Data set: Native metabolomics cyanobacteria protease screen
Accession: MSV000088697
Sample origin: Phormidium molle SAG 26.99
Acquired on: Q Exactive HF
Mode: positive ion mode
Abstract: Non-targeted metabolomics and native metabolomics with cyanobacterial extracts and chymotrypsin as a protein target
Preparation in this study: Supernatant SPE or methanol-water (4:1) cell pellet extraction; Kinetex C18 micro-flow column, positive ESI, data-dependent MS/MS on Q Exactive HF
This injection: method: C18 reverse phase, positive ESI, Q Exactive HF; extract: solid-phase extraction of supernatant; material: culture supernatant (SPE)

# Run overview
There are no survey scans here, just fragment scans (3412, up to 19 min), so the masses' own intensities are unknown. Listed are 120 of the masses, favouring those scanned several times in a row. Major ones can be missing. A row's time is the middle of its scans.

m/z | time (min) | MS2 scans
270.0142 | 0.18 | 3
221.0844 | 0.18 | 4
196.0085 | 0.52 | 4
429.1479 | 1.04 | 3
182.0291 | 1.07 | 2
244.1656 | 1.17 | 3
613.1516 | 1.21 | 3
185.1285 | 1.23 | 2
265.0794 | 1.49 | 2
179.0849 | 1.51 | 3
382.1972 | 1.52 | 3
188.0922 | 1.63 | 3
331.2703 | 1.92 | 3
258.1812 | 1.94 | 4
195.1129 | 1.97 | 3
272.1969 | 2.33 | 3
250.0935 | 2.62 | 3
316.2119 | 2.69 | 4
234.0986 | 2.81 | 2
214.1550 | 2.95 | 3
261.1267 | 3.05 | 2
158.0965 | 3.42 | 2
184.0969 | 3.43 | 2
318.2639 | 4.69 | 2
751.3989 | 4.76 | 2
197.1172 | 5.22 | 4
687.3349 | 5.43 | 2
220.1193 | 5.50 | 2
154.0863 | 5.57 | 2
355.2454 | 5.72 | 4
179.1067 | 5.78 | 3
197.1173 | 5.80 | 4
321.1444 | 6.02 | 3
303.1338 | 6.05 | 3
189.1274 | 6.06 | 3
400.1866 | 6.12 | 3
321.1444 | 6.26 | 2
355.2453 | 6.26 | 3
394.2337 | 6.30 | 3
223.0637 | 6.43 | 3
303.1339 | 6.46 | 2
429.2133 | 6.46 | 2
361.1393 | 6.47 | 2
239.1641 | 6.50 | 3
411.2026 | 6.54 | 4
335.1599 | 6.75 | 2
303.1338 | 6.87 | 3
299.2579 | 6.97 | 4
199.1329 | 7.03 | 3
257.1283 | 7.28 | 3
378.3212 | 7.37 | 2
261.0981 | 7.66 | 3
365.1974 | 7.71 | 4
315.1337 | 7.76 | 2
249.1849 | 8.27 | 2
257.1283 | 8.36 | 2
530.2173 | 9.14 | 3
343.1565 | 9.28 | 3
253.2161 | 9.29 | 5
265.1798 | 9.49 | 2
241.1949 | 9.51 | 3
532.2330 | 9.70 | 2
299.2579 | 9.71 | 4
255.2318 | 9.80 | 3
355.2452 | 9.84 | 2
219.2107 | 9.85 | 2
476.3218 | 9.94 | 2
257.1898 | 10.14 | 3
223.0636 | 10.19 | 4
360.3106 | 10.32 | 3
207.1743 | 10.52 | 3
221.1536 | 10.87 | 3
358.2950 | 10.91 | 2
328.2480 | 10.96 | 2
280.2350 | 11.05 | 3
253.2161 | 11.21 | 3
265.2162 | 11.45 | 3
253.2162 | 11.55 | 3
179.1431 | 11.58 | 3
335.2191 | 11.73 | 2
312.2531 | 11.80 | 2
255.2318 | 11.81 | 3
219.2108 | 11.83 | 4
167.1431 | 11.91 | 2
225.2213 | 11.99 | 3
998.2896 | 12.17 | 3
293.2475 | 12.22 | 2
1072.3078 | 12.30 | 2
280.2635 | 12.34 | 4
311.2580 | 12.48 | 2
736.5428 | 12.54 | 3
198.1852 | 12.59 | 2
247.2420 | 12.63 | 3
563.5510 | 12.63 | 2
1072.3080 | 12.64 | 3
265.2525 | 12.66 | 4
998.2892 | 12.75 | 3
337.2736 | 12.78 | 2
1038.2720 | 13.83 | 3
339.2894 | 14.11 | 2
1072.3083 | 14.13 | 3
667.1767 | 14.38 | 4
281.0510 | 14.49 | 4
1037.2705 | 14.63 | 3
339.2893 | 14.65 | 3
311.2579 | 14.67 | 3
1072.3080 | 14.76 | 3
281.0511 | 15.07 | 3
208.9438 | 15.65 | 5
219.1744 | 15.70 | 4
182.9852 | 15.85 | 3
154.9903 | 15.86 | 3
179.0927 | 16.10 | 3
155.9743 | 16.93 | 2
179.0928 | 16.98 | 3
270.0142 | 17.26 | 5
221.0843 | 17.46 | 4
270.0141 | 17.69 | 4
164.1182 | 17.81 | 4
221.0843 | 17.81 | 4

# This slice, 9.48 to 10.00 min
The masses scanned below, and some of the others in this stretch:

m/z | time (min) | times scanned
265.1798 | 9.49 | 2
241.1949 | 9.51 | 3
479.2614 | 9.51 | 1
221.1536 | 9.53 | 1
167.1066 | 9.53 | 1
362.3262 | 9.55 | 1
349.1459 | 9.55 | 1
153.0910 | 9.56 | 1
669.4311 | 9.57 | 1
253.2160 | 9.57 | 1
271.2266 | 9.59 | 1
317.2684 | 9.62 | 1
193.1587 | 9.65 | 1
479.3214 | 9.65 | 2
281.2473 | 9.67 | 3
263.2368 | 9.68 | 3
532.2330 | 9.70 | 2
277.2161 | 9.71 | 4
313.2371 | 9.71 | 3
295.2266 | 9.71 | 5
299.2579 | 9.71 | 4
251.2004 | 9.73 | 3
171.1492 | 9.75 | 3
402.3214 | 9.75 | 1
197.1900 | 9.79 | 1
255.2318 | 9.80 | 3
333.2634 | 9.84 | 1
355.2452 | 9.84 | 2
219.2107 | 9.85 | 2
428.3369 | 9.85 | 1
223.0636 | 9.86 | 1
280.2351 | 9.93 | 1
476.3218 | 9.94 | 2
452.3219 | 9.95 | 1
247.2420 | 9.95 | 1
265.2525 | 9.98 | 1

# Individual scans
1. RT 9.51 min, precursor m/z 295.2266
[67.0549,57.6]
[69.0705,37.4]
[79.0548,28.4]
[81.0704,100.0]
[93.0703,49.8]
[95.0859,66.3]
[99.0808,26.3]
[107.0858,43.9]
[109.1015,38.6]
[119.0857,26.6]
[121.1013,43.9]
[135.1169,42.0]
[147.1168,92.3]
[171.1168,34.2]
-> Composition C18H31O3+; not identified further.
Assigned peaks: m/z 67.0549 C5H7+; m/z 69.0705 C5H9+; m/z 79.0548 C6H7+; m/z 81.0704 C6H9+; m/z 93.0703 C7H9+; m/z 95.0859 C7H11+; m/z 99.0808 C6H11O+; m/z 107.0858 C8H11+; m/z 109.1015 C8H13+; m/z 119.0857 C9H11+; m/z 121.1013 C9H13+; m/z 135.1169 C10H15+; m/z 147.1168 C11H15+

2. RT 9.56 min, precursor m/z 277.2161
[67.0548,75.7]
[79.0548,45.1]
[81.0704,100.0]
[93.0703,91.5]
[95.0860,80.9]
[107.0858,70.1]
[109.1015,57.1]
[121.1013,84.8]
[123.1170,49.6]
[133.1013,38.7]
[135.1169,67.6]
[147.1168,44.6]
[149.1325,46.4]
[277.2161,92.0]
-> Composition C18H29O2+; not identified further.
Assigned peaks: m/z 67.0548 C5H7+; m/z 79.0548 C6H7+; m/z 81.0704 C6H9+; m/z 93.0703 C7H9+; m/z 95.0860 C7H11+; m/z 107.0858 C8H11+; m/z 109.1015 C8H13+; m/z 121.1013 C9H13+; m/z 123.1170 C9H15+; m/z 133.1013 C10H13+; m/z 135.1169 C10H15+; m/z 147.1168 C11H15+; m/z 149.1325 C11H17+; m/z 277.2161 C18H29O2+ (precursor)

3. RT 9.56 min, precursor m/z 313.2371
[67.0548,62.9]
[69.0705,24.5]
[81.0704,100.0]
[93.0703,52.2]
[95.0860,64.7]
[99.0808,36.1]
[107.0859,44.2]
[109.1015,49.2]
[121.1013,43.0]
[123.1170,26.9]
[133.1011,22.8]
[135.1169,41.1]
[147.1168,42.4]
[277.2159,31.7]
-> Composition C18H33O4+; not identified further.
Assigned peaks: m/z 67.0548 C5H7+; m/z 69.0705 C5H9+; m/z 81.0704 C6H9+; m/z 93.0703 C7H9+; m/z 95.0860 C7H11+; m/z 99.0808 C6H11O+; m/z 107.0859 C8H11+; m/z 109.1015 C8H13+; m/z 121.1013 C9H13+; m/z 123.1170 C9H15+; m/z 133.1011 C10H13+; m/z 135.1169 C10H15+; m/z 147.1168 C11H15+

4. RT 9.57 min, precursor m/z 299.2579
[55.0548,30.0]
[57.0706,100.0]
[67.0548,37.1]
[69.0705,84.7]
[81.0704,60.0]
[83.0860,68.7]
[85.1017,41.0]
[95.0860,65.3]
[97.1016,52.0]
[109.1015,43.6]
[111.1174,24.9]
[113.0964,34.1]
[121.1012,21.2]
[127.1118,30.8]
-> Ion C18H35O3+, likely [M+H]+ of C18H34O3; structure open. Class: Fatty Acyls.
Assigned peaks: m/z 55.0548 C4H7+; m/z 57.0706 C4H9+; m/z 67.0548 C5H7+; m/z 69.0705 C5H9+; m/z 81.0704 C6H9+; m/z 83.0860 C6H11+; m/z 85.1017 C6H13+; m/z 95.0860 C7H11+; m/z 97.1016 C7H13+; m/z 109.1015 C8H13+; m/z 111.1174 C8H15+; m/z 113.0964 C7H13O+; m/z 121.1012 C9H13+; m/z 127.1118 C8H15O+

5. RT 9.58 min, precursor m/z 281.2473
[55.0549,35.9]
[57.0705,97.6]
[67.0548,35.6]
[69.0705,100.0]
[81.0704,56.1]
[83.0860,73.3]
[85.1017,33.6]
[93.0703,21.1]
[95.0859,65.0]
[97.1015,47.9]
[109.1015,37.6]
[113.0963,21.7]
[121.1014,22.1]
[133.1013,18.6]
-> Composition C18H33O2+; not identified further.
Assigned peaks: m/z 55.0549 C4H7+; m/z 57.0705 C4H9+; m/z 67.0548 C5H7+; m/z 69.0705 C5H9+; m/z 81.0704 C6H9+; m/z 83.0860 C6H11+; m/z 85.1017 C6H13+; m/z 93.0703 C7H9+; m/z 95.0859 C7H11+; m/z 97.1015 C7H13+; m/z 109.1015 C8H13+; m/z 113.0963 C7H13O+; m/z 121.1014 C9H13+; m/z 133.1013 C10H13+

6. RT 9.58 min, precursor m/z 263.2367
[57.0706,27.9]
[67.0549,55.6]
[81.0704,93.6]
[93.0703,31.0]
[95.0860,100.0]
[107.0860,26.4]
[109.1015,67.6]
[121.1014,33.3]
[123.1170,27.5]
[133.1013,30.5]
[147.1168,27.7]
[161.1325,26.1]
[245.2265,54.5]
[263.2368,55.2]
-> Composition C18H31O+; not identified further. Class: Fatty Acyls.
Assigned peaks: m/z 57.0706 C4H9+; m/z 67.0549 C5H7+; m/z 81.0704 C6H9+; m/z 93.0703 C7H9+; m/z 95.0860 C7H11+; m/z 107.0860 C8H11+; m/z 109.1015 C8H13+; m/z 121.1014 C9H13+; m/z 123.1170 C9H15+; m/z 133.1013 C10H13+; m/z 147.1168 C11H15+; m/z 161.1325 C12H17+; m/z 245.2265 C18H29+; m/z 263.2368 C18H31O+ (precursor)

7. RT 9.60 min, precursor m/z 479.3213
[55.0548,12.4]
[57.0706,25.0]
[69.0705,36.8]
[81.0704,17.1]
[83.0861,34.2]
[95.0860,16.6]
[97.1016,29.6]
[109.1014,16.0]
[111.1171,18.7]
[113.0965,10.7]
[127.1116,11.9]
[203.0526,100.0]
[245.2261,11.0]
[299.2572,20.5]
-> Low-mass fragments fit 127.1116 C8H15O+, 113.0965 C7H13O+, 111.1171 C8H15+, 109.1014 C8H13+, 97.1016 C7H13+, 95.0860 C7H11+, 83.0861 C6H11+, 81.0704 C6H9+, 69.0705 C5H9+, 55.0548 C4H7+. No formula scored well. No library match.

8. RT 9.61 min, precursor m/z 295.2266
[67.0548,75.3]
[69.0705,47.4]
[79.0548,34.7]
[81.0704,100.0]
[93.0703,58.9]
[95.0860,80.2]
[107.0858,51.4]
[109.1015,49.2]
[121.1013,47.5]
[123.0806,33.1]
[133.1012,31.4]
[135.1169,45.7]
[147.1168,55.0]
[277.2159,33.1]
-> Composition C18H31O3+; not identified further.
Assigned peaks: m/z 67.0548 C5H7+; m/z 69.0705 C5H9+; m/z 79.0548 C6H7+; m/z 81.0704 C6H9+; m/z 93.0703 C7H9+; m/z 95.0860 C7H11+; m/z 107.0858 C8H11+; m/z 109.1015 C8H13+; m/z 121.1013 C9H13+; m/z 123.0806 C8H11O+; m/z 133.1012 C10H13+; m/z 135.1169 C10H15+; m/z 147.1168 C11H15+

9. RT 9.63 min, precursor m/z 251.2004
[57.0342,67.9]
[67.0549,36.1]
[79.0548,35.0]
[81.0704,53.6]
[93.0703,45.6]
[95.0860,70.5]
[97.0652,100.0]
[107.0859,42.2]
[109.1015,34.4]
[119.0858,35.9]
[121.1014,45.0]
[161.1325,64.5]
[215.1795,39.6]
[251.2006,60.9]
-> Composition C16H27O2+; not identified further.
Candidates for C16H26O2 [M+H]+, with the chance of each: hexadeca-6,10-diene-2,15-dione, CC(=O)CCCC=CCCC=CCCCC(C)=O (18%); something else (82%)
Assigned peaks: m/z 57.0342 C3H5O+; m/z 67.0549 C5H7+; m/z 79.0548 C6H7+; m/z 81.0704 C6H9+; m/z 93.0703 C7H9+; m/z 95.0860 C7H11+; m/z 97.0652 C6H9O+; m/z 107.0859 C8H11+; m/z 109.1015 C8H13+; m/z 119.0858 C9H11+; m/z 121.1014 C9H13+; m/z 161.1325 C12H17+; m/z 215.1795 C16H23+; m/z 251.2006 C16H27O2+ (precursor)

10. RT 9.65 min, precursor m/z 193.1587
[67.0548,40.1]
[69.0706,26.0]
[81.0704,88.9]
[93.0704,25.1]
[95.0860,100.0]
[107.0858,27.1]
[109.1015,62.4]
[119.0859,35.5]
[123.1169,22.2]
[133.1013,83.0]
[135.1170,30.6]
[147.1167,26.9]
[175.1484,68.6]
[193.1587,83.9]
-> Level 3: related to the [M+H-2H2O]+ ion of 12-Hydroxy lauric acid, O=C(O)CCCCCCCCCCCO, with +C (+12.0000 Da). (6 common, 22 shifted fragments) That gives C13H21O+.
Assigned peaks: m/z 67.0548 C5H7+; m/z 69.0706 C5H9+; m/z 81.0704 C6H9+; m/z 93.0704 C7H9+; m/z 95.0860 C7H11+; m/z 107.0858 C8H11+; m/z 109.1015 C8H13+; m/z 119.0859 C9H11+; m/z 123.1169 C9H15+; m/z 133.1013 C10H13+; m/z 135.1170 C10H15+; m/z 147.1167 C11H15+; m/z 175.1484 C13H19+; m/z 193.1587 C13H21O+ (precursor)

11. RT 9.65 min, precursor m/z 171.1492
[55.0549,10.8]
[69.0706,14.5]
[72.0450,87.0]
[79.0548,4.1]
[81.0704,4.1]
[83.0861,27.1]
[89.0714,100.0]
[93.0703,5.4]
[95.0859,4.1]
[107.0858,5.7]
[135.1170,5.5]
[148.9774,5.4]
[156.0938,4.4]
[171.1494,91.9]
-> Ion C9H19N2O+, likely [M+H]+ of C9H18N2O; structure open.
Candidates for C9H18N2O [M+H]+, with the chance of each: 3-Cyclohexyl-1,1-dimethylurea, CN(C)C(=O)NC1CCCCC1 (37%); something else (63%)
Assigned peaks: m/z 55.0549 C4H7+; m/z 69.0706 C5H9+; m/z 72.0450 C3H6NO+; m/z 79.0548 C6H7+; m/z 81.0704 C6H9+; m/z 83.0861 C6H11+; m/z 89.0714 C3H9N2O+; m/z 93.0703 C7H9+; m/z 95.0859 C7H11+; m/z 107.0858 C8H11+; m/z 171.1494 C9H19N2O+ (precursor)

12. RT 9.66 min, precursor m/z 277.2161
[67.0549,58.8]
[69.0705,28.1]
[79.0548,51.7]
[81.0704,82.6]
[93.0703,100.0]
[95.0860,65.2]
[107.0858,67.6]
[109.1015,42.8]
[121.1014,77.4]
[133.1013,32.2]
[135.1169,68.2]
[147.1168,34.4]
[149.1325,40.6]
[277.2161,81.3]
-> Composition C18H29O2+; not identified further.
Assigned peaks: m/z 67.0549 C5H7+; m/z 69.0705 C5H9+; m/z 79.0548 C6H7+; m/z 81.0704 C6H9+; m/z 93.0703 C7H9+; m/z 95.0860 C7H11+; m/z 107.0858 C8H11+; m/z 109.1015 C8H13+; m/z 121.1014 C9H13+; m/z 133.1013 C10H13+; m/z 135.1169 C10H15+; m/z 147.1168 C11H15+; m/z 149.1325 C11H17+; m/z 277.2161 C18H29O2+ (precursor)

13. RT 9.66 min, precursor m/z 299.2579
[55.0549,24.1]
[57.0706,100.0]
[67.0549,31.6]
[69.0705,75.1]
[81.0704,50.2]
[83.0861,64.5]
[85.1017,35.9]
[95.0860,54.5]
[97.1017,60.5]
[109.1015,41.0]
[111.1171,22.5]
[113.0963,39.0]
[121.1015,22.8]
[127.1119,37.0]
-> Composition C18H35O3+; not identified further.
Assigned peaks: m/z 55.0549 C4H7+; m/z 57.0706 C4H9+; m/z 67.0549 C5H7+; m/z 69.0705 C5H9+; m/z 81.0704 C6H9+; m/z 83.0861 C6H11+; m/z 85.1017 C6H13+; m/z 95.0860 C7H11+; m/z 97.1017 C7H13+; m/z 109.1015 C8H13+; m/z 111.1171 C8H15+; m/z 113.0963 C7H13O+; m/z 121.1015 C9H13+; m/z 127.1119 C8H15O+

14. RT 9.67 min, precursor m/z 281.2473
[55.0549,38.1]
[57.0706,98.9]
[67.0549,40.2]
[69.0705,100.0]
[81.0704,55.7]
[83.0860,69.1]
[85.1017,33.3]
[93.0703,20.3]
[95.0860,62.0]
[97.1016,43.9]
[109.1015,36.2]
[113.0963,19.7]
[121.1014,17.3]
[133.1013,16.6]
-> Composition C18H33O2+; not identified further.
Assigned peaks: m/z 55.0549 C4H7+; m/z 57.0706 C4H9+; m/z 67.0549 C5H7+; m/z 69.0705 C5H9+; m/z 81.0704 C6H9+; m/z 83.0860 C6H11+; m/z 85.1017 C6H13+; m/z 93.0703 C7H9+; m/z 95.0860 C7H11+; m/z 97.1016 C7H13+; m/z 109.1015 C8H13+; m/z 113.0963 C7H13O+; m/z 121.1014 C9H13+; m/z 133.1013 C10H13+

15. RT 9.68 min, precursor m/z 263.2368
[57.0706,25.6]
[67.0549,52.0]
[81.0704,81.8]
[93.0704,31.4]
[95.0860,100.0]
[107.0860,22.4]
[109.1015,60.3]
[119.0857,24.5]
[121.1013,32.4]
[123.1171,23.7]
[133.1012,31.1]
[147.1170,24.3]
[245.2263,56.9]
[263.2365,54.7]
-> Composition C18H31O+; not identified further.
Assigned peaks: m/z 57.0706 C4H9+; m/z 67.0549 C5H7+; m/z 81.0704 C6H9+; m/z 93.0704 C7H9+; m/z 95.0860 C7H11+; m/z 107.0860 C8H11+; m/z 109.1015 C8H13+; m/z 119.0857 C9H11+; m/z 121.1013 C9H13+; m/z 123.1171 C9H15+; m/z 133.1012 C10H13+; m/z 147.1170 C11H15+; m/z 245.2263 C18H29+; m/z 263.2365 C18H31O+ (precursor)

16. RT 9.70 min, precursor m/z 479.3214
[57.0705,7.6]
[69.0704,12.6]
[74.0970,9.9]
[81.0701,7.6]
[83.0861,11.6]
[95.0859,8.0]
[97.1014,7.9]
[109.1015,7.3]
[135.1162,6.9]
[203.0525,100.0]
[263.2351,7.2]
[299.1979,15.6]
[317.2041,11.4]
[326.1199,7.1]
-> Low-mass fragments fit 109.1015 C8H13+, 97.1014 C7H13+, 95.0859 C7H11+, 83.0861 C6H11+, 81.0701 C6H9+, 74.0970 C4H12N+, 69.0704 C5H9+, 57.0705 C4H9+. No formula scored well. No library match.

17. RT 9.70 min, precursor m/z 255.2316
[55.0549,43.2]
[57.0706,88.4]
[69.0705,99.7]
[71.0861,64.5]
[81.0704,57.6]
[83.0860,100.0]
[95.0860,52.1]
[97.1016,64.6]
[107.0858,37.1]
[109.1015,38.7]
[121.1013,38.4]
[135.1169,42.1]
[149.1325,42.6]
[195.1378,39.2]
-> Composition C16H31O2+; not identified further.
Assigned peaks: m/z 55.0549 C4H7+; m/z 57.0706 C4H9+; m/z 69.0705 C5H9+; m/z 71.0861 C5H11+; m/z 81.0704 C6H9+; m/z 83.0860 C6H11+; m/z 95.0860 C7H11+; m/z 97.1016 C7H13+; m/z 107.0858 C8H11+; m/z 109.1015 C8H13+; m/z 121.1013 C9H13+; m/z 135.1169 C10H15+

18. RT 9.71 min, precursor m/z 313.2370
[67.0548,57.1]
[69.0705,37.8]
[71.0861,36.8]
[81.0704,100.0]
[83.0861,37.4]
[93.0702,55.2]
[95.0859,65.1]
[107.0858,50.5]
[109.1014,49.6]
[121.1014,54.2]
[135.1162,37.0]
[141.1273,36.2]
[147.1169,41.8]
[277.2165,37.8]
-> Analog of FA 18:3;O; mass difference +18.0106, +H2O. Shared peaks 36, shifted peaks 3. Ion formula C18H33O4+. Probably water added: a hydrated form, or a less dehydrated ion of the same compound; the site is not known. Treat the relationship as a lead only.
Assigned peaks: m/z 67.0548 C5H7+; m/z 69.0705 C5H9+; m/z 71.0861 C5H11+; m/z 81.0704 C6H9+; m/z 83.0861 C6H11+; m/z 93.0702 C7H9+; m/z 95.0859 C7H11+; m/z 107.0858 C8H11+; m/z 109.1014 C8H13+; m/z 121.1014 C9H13+; m/z 135.1162 C10H15+; m/z 141.1273 C9H17O+; m/z 147.1169 C11H15+; m/z 277.2165 C18H29O2+

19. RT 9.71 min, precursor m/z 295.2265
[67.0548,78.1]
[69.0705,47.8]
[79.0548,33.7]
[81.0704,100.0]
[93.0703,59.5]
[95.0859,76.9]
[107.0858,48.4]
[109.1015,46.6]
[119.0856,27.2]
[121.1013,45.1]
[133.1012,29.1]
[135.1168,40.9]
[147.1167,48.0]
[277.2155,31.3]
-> Composition C18H31O3+; not identified further.
Assigned peaks: m/z 67.0548 C5H7+; m/z 69.0705 C5H9+; m/z 79.0548 C6H7+; m/z 81.0704 C6H9+; m/z 93.0703 C7H9+; m/z 95.0859 C7H11+; m/z 107.0858 C8H11+; m/z 109.1015 C8H13+; m/z 119.0856 C9H11+; m/z 121.1013 C9H13+; m/z 133.1012 C10H13+; m/z 135.1168 C10H15+; m/z 147.1167 C11H15+

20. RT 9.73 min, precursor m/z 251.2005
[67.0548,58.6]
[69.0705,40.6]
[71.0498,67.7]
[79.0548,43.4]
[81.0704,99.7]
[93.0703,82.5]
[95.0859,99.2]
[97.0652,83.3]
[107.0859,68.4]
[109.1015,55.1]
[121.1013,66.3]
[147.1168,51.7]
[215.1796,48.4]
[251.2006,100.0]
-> Composition C16H27O2+; not identified further. Class: Fatty Acyls.
Assigned peaks: m/z 67.0548 C5H7+; m/z 69.0705 C5H9+; m/z 71.0498 C4H7O+; m/z 79.0548 C6H7+; m/z 81.0704 C6H9+; m/z 93.0703 C7H9+; m/z 95.0859 C7H11+; m/z 97.0652 C6H9O+; m/z 107.0859 C8H11+; m/z 109.1015 C8H13+; m/z 121.1013 C9H13+; m/z 147.1168 C11H15+; m/z 215.1796 C16H23+; m/z 251.2006 C16H27O2+ (precursor)

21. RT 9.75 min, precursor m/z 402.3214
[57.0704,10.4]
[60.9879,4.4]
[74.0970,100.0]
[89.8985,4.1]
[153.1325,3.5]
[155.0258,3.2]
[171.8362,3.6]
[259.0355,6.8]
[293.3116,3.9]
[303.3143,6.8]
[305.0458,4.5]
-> Candidate ion formulas, none certain: C22H44NO5+ 0.67. If C22H44NO5+: fragments: 74.0970 C4H12N+, 57.0704 C4H9+. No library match.

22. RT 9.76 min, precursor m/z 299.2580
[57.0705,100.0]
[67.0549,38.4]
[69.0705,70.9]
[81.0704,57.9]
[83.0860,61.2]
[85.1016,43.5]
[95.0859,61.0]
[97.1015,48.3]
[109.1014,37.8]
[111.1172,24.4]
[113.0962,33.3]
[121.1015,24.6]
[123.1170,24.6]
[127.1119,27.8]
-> Ion C18H35O3+, likely [M+H]+ of C18H34O3; structure open.
Assigned peaks: m/z 57.0705 C4H9+; m/z 67.0549 C5H7+; m/z 69.0705 C5H9+; m/z 81.0704 C6H9+; m/z 83.0860 C6H11+; m/z 85.1016 C6H13+; m/z 95.0859 C7H11+; m/z 97.1015 C7H13+; m/z 109.1014 C8H13+; m/z 111.1172 C8H15+; m/z 113.0962 C7H13O+; m/z 121.1015 C9H13+; m/z 123.1170 C9H15+; m/z 127.1119 C8H15O+

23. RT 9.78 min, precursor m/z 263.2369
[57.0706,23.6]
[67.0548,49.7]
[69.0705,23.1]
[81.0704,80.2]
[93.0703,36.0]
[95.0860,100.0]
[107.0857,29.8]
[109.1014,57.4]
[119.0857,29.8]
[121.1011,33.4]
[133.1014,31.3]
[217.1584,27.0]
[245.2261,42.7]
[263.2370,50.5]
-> Composition C18H31O+; not identified further.
Assigned peaks: m/z 57.0706 C4H9+; m/z 67.0548 C5H7+; m/z 69.0705 C5H9+; m/z 81.0704 C6H9+; m/z 93.0703 C7H9+; m/z 95.0860 C7H11+; m/z 107.0857 C8H11+; m/z 109.1014 C8H13+; m/z 119.0857 C9H11+; m/z 121.1011 C9H13+; m/z 133.1014 C10H13+; m/z 245.2261 C18H29+; m/z 263.2370 C18H31O+ (precursor)

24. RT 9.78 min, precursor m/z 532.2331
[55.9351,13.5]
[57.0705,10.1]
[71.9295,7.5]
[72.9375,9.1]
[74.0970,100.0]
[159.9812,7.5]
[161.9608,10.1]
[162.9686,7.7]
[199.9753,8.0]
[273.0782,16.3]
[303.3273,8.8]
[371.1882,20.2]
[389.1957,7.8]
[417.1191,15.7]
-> Low-mass fragments fit 74.0970 C4H12N+, 57.0705 C4H9+. No formula scored well. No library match.

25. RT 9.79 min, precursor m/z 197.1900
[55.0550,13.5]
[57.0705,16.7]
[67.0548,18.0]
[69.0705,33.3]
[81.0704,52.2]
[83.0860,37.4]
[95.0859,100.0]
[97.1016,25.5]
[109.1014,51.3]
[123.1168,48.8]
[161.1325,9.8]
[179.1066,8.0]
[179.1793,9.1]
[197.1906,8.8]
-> Composition C13H25O+; not identified further.
Assigned peaks: m/z 55.0550 C4H7+; m/z 57.0705 C4H9+; m/z 67.0548 C5H7+; m/z 69.0705 C5H9+; m/z 81.0704 C6H9+; m/z 83.0860 C6H11+; m/z 95.0859 C7H11+; m/z 97.1016 C7H13+; m/z 109.1014 C8H13+; m/z 123.1168 C9H15+; m/z 179.1793 C13H23+; m/z 197.1906 C13H25O+ (precursor)

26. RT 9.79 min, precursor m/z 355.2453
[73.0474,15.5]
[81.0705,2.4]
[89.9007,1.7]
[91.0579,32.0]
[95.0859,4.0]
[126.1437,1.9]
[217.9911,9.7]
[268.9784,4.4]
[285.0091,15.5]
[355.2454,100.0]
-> Likely siloxane background ion.

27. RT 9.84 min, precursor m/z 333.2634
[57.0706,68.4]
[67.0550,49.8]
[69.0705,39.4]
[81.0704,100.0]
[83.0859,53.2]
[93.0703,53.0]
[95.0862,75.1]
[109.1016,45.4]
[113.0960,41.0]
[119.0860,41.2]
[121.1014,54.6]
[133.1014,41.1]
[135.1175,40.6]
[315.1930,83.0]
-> Ion formula probably C18H37O5+.
Assigned peaks: m/z 57.0706 C4H9+; m/z 67.0550 C5H7+; m/z 69.0705 C5H9+; m/z 81.0704 C6H9+; m/z 83.0859 C6H11+; m/z 93.0703 C7H9+; m/z 95.0862 C7H11+; m/z 109.1016 C8H13+; m/z 113.0960 C7H13O+; m/z 119.0860 C9H11+; m/z 121.1014 C9H13+; m/z 133.1014 C10H13+; m/z 135.1175 C10H15+

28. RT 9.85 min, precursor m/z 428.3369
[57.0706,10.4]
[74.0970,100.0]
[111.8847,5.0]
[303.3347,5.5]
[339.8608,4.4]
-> Ion formula probably C24H46NO5+.
Assigned peaks: m/z 57.0706 C4H9+; m/z 74.0970 C4H12N+

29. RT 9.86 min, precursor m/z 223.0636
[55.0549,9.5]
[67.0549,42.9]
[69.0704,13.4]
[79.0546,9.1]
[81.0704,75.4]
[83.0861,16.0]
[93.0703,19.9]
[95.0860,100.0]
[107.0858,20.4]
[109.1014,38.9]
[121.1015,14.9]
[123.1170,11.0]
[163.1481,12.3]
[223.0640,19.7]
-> Low-mass fragments fit 107.0858 C8H11+, 95.0860 C7H11+, 93.0703 C7H9+, 83.0861 C6H11+, 81.0704 C6H9+, 79.0546 C6H7+, 69.0704 C5H9+. No formula scored well. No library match.

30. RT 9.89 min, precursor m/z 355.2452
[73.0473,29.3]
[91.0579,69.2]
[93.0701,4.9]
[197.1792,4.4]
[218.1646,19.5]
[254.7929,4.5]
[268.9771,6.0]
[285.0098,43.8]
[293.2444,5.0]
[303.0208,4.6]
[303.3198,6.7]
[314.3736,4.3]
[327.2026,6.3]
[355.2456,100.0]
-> Likely siloxane background ion.

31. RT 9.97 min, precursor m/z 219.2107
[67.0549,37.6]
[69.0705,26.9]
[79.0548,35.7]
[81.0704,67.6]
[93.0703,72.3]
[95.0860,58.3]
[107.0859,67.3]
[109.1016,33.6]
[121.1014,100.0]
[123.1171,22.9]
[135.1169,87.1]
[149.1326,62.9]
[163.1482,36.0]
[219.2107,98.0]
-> Composition C16H27+; not identified further.
Assigned peaks: m/z 67.0549 C5H7+; m/z 69.0705 C5H9+; m/z 79.0548 C6H7+; m/z 81.0704 C6H9+; m/z 93.0703 C7H9+; m/z 95.0860 C7H11+; m/z 107.0859 C8H11+; m/z 109.1016 C8H13+; m/z 121.1014 C9H13+; m/z 123.1171 C9H15+; m/z 135.1169 C10H15+; m/z 149.1326 C11H17+; m/z 163.1482 C12H19+; m/z 219.2107 C16H27+ (precursor)

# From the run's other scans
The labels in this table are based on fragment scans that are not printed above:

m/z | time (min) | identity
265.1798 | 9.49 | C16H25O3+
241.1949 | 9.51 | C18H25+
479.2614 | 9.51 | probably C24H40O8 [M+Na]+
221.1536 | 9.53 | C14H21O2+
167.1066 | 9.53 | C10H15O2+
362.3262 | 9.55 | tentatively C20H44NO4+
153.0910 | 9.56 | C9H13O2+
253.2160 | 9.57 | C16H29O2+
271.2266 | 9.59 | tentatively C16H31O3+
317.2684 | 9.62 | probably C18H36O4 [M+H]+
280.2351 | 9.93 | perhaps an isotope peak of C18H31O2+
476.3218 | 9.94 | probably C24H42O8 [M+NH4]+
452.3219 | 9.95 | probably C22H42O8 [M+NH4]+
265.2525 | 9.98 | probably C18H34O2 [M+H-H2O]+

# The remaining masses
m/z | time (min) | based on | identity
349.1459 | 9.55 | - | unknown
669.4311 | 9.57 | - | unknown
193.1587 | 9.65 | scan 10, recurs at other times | C13H21O+ (perhaps background, or a peak's tail)
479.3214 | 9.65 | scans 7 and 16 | unknown
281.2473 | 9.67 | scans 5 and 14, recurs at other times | C18H33O2+ (perhaps background, or a peak's tail)
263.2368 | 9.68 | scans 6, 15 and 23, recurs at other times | C18H31O+ (perhaps background, or a peak's tail)
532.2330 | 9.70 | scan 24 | unknown
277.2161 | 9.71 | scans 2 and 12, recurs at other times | C18H29O2+ (perhaps background, or a peak's tail)
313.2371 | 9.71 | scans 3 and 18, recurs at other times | C18H33O4+ (perhaps background, or a peak's tail)
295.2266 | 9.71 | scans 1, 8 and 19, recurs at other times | C18H31O3+ (perhaps background, or a peak's tail)
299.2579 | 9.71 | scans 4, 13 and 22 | probably C18H34O3 [M+H]+
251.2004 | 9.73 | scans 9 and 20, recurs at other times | C16H27O2+ (perhaps background, or a peak's tail)
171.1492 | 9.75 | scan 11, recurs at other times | probably C9H18N2O [M+H]+ (perhaps background, or a peak's tail)
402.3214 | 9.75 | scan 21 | unknown
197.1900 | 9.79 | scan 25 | C13H25O+
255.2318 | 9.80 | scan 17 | C16H31O2+
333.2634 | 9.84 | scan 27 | tentatively C18H37O5+
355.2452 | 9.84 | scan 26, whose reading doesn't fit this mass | unknown
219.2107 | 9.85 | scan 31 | C16H27+
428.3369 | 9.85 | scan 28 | tentatively C24H46NO5+
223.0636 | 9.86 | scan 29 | unknown
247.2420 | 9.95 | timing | probably [M+H-2H2O]+ of the molecule that gives 265.2525 (C18H34O2)

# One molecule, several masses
- At 9.98 min, 2 masses probably come from one molecule, C18H34O2: 265.2525 [M+H-H2O]+ and 247.2420 [M+H-2H2O]+.